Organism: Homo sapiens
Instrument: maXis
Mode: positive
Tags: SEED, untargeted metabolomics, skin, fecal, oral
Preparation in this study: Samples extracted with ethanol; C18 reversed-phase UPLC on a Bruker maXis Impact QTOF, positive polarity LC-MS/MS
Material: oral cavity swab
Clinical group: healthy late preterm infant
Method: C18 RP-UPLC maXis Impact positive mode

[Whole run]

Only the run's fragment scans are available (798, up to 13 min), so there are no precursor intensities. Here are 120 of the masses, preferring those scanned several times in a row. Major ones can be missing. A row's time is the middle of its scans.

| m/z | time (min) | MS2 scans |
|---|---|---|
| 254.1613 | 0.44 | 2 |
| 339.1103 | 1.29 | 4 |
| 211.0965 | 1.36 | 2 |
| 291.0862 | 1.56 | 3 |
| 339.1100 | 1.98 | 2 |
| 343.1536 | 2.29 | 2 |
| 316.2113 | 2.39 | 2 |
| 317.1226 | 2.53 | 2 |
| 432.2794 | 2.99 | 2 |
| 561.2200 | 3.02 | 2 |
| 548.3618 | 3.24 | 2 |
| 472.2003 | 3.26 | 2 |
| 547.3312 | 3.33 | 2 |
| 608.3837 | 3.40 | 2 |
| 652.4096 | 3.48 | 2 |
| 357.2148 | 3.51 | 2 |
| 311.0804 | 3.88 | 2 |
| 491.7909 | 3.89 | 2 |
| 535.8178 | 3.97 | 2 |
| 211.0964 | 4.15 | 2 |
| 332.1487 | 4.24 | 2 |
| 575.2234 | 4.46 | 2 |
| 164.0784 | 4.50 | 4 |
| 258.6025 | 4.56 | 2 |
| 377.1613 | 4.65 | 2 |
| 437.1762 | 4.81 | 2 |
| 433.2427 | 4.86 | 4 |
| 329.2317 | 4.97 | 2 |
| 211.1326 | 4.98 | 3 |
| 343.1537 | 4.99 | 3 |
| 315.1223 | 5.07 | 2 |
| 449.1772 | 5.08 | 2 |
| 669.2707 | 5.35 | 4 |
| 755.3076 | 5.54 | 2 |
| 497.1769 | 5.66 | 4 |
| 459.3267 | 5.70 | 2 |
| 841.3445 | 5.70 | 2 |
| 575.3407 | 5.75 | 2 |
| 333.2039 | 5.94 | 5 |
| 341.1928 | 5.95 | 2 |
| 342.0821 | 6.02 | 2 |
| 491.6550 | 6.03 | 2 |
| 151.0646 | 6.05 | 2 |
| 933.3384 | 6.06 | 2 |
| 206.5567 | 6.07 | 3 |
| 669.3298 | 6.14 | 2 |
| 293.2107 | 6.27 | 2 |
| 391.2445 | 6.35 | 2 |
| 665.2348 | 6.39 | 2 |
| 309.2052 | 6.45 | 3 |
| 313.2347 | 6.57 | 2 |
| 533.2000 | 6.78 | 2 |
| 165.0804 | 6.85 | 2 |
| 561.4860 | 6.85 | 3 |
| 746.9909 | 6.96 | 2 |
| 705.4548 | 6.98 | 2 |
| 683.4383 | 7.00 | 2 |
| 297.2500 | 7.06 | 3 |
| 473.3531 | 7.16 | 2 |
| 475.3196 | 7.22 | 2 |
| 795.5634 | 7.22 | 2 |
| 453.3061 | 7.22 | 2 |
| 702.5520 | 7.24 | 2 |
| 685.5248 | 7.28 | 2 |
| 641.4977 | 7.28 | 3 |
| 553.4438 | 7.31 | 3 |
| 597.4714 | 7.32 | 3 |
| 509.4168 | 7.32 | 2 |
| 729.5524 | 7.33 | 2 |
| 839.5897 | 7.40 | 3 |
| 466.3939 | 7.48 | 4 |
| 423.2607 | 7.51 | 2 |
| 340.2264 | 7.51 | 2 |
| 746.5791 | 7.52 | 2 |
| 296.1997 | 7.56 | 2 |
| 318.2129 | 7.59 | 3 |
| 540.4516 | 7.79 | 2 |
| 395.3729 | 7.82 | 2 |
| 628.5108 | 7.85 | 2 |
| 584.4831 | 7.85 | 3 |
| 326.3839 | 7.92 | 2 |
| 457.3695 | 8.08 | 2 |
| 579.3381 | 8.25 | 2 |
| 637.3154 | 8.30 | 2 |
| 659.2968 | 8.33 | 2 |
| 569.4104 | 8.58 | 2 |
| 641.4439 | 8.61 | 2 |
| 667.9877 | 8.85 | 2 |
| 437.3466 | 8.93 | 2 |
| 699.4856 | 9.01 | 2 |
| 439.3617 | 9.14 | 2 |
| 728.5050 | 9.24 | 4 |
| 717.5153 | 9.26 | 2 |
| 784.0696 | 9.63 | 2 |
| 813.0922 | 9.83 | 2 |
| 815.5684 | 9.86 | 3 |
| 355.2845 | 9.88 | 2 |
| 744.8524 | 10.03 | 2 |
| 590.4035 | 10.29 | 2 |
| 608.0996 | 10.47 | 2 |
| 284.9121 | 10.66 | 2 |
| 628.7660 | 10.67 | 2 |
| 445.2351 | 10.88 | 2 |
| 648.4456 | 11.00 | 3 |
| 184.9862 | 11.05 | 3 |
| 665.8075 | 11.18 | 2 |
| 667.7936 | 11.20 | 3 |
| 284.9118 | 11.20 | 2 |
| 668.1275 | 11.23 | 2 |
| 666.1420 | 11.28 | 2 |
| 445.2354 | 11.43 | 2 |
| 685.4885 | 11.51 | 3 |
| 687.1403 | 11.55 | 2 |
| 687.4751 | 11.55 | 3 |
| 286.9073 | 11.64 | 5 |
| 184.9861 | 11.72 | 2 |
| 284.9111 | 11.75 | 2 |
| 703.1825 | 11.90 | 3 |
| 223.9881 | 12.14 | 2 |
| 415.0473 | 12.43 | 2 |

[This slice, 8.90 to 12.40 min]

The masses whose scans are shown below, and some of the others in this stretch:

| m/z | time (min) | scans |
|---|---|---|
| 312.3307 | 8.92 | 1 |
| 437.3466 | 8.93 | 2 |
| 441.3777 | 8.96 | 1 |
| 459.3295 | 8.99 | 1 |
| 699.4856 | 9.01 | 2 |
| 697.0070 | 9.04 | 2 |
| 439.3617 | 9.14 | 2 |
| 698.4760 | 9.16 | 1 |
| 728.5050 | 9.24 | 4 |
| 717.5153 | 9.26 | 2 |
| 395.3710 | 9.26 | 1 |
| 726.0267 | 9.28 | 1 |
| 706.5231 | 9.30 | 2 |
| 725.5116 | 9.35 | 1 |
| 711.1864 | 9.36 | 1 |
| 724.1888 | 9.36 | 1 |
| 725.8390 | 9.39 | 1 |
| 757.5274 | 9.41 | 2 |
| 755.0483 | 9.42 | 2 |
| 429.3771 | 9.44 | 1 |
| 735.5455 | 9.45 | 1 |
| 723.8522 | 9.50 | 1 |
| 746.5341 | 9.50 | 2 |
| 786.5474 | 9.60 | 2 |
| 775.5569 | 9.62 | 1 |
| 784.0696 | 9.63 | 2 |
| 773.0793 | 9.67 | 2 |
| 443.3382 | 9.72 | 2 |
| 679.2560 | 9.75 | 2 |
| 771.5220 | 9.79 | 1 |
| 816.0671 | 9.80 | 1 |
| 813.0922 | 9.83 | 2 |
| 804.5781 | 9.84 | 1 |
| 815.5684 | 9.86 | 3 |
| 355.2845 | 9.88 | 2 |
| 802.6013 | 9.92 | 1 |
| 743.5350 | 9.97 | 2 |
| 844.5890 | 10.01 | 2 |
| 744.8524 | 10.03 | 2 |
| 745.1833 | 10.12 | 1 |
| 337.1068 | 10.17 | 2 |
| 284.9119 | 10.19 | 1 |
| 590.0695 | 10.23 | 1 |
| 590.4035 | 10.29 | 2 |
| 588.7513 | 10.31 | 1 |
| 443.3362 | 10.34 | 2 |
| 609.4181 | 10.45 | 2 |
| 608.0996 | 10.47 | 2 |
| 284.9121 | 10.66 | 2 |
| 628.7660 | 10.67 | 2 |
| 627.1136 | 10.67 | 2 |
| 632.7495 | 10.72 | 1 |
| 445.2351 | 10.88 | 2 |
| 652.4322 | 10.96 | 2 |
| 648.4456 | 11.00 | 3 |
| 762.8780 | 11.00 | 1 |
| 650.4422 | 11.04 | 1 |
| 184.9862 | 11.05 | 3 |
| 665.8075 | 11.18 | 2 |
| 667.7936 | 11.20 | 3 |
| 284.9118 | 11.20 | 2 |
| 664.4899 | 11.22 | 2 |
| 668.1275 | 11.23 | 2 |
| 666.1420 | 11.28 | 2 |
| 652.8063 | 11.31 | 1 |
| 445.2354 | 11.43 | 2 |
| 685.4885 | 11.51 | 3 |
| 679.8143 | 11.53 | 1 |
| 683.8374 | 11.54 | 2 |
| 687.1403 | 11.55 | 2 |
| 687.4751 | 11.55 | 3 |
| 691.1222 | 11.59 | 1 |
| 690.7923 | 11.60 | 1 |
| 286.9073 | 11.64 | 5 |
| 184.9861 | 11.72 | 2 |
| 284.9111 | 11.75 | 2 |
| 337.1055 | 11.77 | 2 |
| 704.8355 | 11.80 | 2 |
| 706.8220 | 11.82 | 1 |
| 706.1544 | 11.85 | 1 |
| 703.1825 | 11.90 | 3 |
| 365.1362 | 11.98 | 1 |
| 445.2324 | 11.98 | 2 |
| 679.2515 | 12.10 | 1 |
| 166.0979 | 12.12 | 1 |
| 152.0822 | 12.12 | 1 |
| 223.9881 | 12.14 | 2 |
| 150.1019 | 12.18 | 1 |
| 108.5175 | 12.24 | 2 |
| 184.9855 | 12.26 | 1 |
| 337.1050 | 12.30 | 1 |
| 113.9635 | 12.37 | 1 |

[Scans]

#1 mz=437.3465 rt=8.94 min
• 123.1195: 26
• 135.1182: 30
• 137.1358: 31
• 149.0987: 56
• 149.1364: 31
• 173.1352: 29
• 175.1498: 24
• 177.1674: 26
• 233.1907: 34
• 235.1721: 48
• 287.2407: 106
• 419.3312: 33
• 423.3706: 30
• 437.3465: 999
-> Unassigned.

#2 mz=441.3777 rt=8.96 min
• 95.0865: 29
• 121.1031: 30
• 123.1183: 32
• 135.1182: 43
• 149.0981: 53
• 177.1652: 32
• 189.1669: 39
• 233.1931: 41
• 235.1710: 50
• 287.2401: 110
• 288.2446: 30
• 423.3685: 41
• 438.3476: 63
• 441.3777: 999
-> Mass differences fit H2O to 423.3685.

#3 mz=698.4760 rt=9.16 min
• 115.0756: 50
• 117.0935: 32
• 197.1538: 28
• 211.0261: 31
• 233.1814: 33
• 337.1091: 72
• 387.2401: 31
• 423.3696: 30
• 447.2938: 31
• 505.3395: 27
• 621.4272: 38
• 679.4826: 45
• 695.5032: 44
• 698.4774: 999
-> Best ion formula, uncertain: C38H69NO8P+. A better scan would help confirm this.

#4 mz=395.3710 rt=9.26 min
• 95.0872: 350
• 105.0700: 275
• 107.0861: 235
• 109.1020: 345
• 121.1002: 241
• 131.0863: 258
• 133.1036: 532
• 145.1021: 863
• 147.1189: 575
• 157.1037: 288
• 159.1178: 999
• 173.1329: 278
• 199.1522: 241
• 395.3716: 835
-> By mass alone: 173.1329 C13H17+, 131.0863 C10H11+, 121.1002 C9H13+, 107.0861 C8H11+, 105.0700 C8H9+.

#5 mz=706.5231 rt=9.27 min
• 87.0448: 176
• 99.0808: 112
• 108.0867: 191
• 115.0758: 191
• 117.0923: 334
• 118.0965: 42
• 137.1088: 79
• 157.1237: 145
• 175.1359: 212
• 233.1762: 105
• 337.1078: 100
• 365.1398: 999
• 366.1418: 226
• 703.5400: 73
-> By mass alone: 115.0758 C6H11O2+, 99.0808 C6H11O+, 87.0448 C4H7O2+.

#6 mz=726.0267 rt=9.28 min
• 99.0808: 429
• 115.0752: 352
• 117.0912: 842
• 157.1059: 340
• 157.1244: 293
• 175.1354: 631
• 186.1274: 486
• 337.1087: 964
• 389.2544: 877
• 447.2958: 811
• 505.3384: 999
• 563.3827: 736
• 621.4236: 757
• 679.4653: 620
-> By mass alone: 117.0912 C6H13O2+, 99.0808 C6H11O+.

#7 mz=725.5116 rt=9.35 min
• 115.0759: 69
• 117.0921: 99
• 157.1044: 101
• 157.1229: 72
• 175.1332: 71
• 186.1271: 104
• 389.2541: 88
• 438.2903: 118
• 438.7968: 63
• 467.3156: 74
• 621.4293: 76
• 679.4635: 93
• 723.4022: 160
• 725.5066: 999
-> By mass alone: 157.1229 C9H17O2+, 115.0759 C6H11O2+.

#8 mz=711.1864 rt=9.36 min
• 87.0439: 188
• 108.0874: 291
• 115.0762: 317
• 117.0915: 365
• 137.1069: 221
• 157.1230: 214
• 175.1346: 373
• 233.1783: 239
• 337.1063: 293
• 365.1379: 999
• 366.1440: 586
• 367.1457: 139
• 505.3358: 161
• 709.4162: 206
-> By mass alone: 137.1069 C8H13N2+, 117.0915 C6H13O2+, 87.0439 C4H7O2+. Candidate ion formulas, none certain: C30H35N2O18+, score 0.09.

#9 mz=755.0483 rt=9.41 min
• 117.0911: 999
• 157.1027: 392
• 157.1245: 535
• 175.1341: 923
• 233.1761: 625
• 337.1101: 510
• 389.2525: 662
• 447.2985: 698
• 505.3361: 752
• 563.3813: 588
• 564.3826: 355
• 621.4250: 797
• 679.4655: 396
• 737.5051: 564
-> By mass alone: 117.0911 C6H13O2+.

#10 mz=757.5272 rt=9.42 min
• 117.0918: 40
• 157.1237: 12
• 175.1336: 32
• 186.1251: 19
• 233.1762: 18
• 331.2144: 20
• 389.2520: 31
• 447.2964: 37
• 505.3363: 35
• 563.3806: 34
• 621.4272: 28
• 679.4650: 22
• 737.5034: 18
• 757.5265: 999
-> Best ion formula, uncertain: C42H75N2NaO6P+. This ion alone may not settle the call. Confidence 0.83.

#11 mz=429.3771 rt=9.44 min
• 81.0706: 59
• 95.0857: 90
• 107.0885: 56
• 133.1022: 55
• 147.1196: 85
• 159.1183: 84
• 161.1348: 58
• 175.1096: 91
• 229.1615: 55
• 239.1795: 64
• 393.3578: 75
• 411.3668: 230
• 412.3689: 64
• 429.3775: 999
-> Mass differences fit H2O to 411.3668. By mass alone: 95.0857 C7H11+, 81.0706 C6H9+.

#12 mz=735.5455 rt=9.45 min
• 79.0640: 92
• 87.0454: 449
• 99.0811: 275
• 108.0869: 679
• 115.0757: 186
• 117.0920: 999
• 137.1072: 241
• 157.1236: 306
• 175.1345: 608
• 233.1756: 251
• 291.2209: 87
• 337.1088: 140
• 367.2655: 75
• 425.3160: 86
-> Best ion formula, uncertain: C42H76N2O6P+. A better scan would help confirm this.

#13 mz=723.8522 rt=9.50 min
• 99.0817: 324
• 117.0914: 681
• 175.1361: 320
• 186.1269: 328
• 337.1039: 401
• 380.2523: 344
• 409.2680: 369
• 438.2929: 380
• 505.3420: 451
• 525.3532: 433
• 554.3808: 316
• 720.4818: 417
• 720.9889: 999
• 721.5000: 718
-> By mass alone: 117.0914 C6H13O2+.

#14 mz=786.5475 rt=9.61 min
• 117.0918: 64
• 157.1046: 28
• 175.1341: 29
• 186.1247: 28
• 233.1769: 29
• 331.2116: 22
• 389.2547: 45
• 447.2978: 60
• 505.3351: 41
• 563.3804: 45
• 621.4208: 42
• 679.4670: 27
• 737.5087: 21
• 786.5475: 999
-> By mass alone: 117.0918 C6H13O2+.

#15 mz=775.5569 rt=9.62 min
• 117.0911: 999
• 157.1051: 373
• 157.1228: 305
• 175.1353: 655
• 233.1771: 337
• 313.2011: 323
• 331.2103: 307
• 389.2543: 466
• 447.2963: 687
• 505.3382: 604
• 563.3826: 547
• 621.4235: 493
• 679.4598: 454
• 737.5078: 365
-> By mass alone: 157.1228 C9H17O2+, 117.0911 C6H13O2+.

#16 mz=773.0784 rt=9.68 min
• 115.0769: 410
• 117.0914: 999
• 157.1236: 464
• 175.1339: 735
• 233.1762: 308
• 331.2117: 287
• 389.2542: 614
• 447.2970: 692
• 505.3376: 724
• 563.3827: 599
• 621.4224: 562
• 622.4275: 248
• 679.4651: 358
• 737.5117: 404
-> By mass alone: 117.0914 C6H13O2+.

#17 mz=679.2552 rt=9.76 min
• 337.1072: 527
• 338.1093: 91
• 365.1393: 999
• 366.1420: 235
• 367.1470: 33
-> Candidate ion formulas, none certain: C31H44NaO15+, score 0.08.

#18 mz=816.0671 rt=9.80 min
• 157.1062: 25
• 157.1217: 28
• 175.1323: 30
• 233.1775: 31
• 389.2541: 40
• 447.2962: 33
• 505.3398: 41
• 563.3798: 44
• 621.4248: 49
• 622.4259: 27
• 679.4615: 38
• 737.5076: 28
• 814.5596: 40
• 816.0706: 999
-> Unassigned.

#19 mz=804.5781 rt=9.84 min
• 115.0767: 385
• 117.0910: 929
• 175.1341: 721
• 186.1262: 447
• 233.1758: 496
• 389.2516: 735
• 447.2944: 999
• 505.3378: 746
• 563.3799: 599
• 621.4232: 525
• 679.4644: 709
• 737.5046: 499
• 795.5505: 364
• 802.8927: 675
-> By mass alone: 117.0910 C6H13O2+.

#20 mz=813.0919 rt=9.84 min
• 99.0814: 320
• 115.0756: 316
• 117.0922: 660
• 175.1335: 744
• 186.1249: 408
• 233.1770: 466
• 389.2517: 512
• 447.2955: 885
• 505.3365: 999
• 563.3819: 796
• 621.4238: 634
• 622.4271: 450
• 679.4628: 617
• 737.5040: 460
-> By mass alone: 115.0756 C6H11O2+.

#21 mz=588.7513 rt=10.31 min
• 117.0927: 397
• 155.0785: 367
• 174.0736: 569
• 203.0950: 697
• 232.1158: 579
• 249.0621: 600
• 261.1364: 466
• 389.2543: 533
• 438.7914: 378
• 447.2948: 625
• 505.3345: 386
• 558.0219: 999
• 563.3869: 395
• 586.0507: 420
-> Not annotated.

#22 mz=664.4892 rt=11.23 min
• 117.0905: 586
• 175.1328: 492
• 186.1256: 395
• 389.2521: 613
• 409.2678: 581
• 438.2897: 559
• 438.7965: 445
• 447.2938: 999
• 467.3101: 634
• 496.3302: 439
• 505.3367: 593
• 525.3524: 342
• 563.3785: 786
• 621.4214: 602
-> No annotation.

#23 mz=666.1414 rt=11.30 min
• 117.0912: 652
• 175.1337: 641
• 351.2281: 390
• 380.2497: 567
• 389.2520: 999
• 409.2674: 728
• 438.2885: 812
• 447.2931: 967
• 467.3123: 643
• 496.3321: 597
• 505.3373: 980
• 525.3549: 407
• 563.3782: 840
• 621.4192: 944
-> By mass alone: 117.0912 C6H13O2+.

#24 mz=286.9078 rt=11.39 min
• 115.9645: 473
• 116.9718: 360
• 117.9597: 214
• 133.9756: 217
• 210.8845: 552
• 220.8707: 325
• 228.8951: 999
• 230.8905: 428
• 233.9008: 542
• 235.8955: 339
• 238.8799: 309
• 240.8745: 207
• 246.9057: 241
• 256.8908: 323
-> Reads as inorganic or metal-containing ion. Confidence 0.80.

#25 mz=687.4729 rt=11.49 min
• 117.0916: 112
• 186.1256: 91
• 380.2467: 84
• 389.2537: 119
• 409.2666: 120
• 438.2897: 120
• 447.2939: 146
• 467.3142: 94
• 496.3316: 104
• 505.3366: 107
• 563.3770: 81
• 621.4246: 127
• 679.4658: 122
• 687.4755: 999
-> By mass alone: 117.0916 C6H13O2+.

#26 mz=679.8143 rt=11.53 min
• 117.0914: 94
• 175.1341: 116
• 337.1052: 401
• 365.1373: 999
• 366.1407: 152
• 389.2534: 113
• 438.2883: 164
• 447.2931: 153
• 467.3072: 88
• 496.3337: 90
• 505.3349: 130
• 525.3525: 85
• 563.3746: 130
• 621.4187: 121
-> By mass alone: 117.0914 C6H13O2+.

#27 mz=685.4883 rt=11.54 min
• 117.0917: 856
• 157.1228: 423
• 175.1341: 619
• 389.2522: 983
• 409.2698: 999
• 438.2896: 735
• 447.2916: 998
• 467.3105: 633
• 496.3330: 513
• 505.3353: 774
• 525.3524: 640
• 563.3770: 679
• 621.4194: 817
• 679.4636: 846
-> By mass alone: 157.1228 C9H17O2+, 117.0917 C6H13O2+.

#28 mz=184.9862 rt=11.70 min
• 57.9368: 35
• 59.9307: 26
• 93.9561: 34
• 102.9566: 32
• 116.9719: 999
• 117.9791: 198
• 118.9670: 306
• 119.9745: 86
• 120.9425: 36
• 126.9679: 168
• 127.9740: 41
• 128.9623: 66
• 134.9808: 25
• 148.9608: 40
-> Reads as inorganic or metal-containing ion. Confidence 0.80.

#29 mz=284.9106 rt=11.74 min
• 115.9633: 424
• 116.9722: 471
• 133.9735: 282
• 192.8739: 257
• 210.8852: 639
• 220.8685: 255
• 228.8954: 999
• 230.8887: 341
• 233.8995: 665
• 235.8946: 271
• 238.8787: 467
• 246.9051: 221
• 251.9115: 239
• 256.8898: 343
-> Reads as inorganic or metal-containing ion. Confidence 0.80.

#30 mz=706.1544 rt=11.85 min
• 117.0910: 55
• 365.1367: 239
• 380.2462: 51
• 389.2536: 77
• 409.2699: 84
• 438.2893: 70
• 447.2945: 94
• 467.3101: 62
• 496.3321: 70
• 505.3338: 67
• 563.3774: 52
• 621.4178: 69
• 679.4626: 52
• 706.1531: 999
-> By mass alone: 117.0910 C6H13O2+.

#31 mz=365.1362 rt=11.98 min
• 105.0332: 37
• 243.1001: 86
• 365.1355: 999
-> Composition C20H22NaO5+; not identified further. A better scan would help confirm this. Confidence 0.92.
Ranked candidates for C20H22O5 [M+Na]+:
  Di(propylene glycol) dibenzoate, CC(COCC(C)OC(=O)c1ccccc1)OC(=O)c1ccccc1 0.34
  3-(2-benzoyloxypropoxy)propyl benzoate, CC(COCCCOC(=O)c1ccccc1)OC(=O)c1ccccc1 0.04
  2-(2-benzoyloxypropoxy)propyl benzoate, CC(COC(=O)c1ccccc1)OCC(C)OC(=O)c1ccccc1 0.04
  something else 0.58

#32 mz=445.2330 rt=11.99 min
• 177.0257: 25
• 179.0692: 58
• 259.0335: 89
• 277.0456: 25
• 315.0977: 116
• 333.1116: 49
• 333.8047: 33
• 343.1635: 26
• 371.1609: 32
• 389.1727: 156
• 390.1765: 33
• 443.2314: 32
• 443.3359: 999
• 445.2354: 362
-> Best ion formula, uncertain: C20H39NaO7P+. Some main peaks are unassigned, so the spectrum may be mixed.

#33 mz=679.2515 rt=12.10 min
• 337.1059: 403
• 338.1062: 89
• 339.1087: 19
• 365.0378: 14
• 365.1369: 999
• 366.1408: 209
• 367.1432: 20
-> Candidate ion formulas, none certain: C40H39O10+, score 0.28.

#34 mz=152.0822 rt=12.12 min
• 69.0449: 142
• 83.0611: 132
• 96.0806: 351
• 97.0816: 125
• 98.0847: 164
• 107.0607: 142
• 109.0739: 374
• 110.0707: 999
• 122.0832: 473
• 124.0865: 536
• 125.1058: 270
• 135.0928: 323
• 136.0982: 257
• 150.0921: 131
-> Mass differences fit CO to 124.0865, C2H2O to 110.0707, CH3NO to 107.0607. Assigned ions: 124.0865 C6H10N3+, 110.0707 C5H8N3+, 96.0806 C6H10N+, 69.0449 C3H5N2+. Ion C7H10N3O+, likely [M+H]+ of C7H9N3O; structure open. Confidence 0.88.
Ranked candidates for C7H11N3O2 [M+H-H2O]+:
  1-Methyl-L-histidine, Cn1cnc(CC(N)C(=O)O)c1 0.17
  something else 0.83

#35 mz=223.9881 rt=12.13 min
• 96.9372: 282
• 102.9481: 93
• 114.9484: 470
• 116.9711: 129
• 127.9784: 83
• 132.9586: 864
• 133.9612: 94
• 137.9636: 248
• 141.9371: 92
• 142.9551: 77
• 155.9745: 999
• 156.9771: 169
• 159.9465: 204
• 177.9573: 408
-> Reads as inorganic or metal-containing ion. Confidence 0.80.

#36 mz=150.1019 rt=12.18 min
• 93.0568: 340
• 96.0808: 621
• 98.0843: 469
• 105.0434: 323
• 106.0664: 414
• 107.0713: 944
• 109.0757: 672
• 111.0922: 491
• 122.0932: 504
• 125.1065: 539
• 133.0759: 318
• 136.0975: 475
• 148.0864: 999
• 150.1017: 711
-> Mass differences fit NH3 to 133.0759, C2H7N to 105.0434. Best ion formula, uncertain: C8H12N3+.

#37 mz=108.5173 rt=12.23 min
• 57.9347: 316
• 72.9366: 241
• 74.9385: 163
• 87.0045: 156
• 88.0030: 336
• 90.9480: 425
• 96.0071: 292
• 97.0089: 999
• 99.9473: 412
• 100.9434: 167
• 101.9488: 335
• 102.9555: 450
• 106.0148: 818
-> Reads as inorganic or metal-containing ion. A better scan would help confirm this. Confidence 0.77.

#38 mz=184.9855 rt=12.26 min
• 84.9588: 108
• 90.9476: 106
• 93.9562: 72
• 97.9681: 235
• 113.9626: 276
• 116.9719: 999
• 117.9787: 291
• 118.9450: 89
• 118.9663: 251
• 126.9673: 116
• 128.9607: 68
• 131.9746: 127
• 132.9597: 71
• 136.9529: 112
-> Reads as inorganic or metal-containing ion. Confidence 0.80.

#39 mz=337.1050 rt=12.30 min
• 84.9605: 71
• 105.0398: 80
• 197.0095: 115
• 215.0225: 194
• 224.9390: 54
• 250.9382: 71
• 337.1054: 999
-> Best ion formula, uncertain: C18H18NaO5+. A better scan would help confirm this.

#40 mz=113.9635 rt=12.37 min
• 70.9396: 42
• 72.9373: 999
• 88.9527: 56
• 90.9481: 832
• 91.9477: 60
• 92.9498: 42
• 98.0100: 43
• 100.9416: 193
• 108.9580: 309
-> Reads as inorganic or metal-containing ion. Confidence 0.80.

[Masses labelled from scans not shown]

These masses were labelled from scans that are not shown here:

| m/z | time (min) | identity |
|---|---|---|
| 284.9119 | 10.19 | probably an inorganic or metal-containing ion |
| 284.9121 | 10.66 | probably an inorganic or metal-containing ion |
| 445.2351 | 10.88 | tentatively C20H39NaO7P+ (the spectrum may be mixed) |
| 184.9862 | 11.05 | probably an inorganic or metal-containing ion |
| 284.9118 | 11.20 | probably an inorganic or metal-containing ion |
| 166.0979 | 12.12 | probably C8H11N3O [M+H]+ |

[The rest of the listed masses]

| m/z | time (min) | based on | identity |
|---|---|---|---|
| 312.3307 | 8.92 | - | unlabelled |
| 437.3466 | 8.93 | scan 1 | unlabelled |
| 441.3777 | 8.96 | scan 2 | unlabelled |
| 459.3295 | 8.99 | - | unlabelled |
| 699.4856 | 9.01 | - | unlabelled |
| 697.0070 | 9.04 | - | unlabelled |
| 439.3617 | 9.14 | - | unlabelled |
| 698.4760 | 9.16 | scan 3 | tentatively C38H69NO8P+ |
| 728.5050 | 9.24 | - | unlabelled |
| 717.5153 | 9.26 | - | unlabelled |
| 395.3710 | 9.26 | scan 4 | unlabelled |
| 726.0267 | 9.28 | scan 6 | unlabelled |
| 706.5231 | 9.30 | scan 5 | unlabelled |
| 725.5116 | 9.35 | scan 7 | unlabelled |
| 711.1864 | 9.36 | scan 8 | unlabelled |
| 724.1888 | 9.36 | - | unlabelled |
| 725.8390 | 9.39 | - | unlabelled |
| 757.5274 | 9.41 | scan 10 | tentatively C42H75N2NaO6P+ |
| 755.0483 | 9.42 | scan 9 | unlabelled |
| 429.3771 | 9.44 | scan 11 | unlabelled |
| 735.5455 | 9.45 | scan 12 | tentatively C42H76N2O6P+ |
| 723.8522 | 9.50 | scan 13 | unlabelled |
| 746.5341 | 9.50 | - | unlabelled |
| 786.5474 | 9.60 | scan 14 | unlabelled |
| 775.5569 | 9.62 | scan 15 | unlabelled |
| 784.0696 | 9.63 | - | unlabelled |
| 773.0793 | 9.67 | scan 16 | unlabelled |
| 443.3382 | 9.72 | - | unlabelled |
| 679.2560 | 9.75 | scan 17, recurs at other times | unlabelled (perhaps background, or a peak's tail) |
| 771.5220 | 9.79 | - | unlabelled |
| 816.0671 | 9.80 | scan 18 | unlabelled |
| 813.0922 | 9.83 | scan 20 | unlabelled |
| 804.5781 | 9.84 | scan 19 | unlabelled |
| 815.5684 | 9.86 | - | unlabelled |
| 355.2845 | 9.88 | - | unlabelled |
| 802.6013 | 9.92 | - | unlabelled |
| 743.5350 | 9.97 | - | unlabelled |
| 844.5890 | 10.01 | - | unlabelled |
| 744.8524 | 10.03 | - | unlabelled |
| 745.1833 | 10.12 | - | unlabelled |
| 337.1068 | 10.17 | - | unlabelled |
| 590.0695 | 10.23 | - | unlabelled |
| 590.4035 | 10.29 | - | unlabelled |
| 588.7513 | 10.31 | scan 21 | unlabelled |
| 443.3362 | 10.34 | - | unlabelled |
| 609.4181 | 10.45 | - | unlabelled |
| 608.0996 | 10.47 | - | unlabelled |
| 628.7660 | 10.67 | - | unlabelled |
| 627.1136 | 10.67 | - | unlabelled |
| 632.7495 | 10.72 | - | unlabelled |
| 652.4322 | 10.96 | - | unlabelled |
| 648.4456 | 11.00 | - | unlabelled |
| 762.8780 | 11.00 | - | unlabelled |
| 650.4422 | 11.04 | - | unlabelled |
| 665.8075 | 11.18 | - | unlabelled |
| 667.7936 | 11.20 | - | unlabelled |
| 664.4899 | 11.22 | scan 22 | unlabelled |
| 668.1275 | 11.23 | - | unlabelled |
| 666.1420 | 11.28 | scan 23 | unlabelled |
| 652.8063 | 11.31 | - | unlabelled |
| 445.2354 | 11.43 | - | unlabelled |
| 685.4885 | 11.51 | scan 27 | unlabelled |
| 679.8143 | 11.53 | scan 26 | unlabelled |
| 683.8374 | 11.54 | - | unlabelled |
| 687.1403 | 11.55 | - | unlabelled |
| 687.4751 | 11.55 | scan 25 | unlabelled |
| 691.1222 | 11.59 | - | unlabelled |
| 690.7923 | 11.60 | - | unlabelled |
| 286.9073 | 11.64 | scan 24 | probably an inorganic or metal-containing ion |
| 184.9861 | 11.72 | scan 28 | probably an inorganic or metal-containing ion |
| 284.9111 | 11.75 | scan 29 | probably an inorganic or metal-containing ion |
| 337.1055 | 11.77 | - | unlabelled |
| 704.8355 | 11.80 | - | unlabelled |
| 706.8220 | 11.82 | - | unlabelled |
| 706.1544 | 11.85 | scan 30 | unlabelled |
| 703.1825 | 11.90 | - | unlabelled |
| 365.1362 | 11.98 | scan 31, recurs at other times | probably C20H22NaO5+ (perhaps background, or a peak's tail) |
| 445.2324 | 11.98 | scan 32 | tentatively C20H39NaO7P+ (the spectrum may be mixed) |
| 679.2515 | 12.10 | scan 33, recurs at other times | unlabelled (perhaps background, or a peak's tail) |
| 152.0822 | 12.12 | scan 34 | probably C7H9N3O [M+H]+ |
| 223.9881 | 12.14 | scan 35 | probably an inorganic or metal-containing ion |
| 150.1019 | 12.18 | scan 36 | tentatively C8H12N3+ |
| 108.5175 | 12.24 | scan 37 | probably an inorganic or metal-containing ion |
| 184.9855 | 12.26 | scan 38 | probably an inorganic or metal-containing ion |
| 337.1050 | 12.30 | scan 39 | tentatively C18H18NaO5+ |
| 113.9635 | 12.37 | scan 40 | probably an inorganic or metal-containing ion |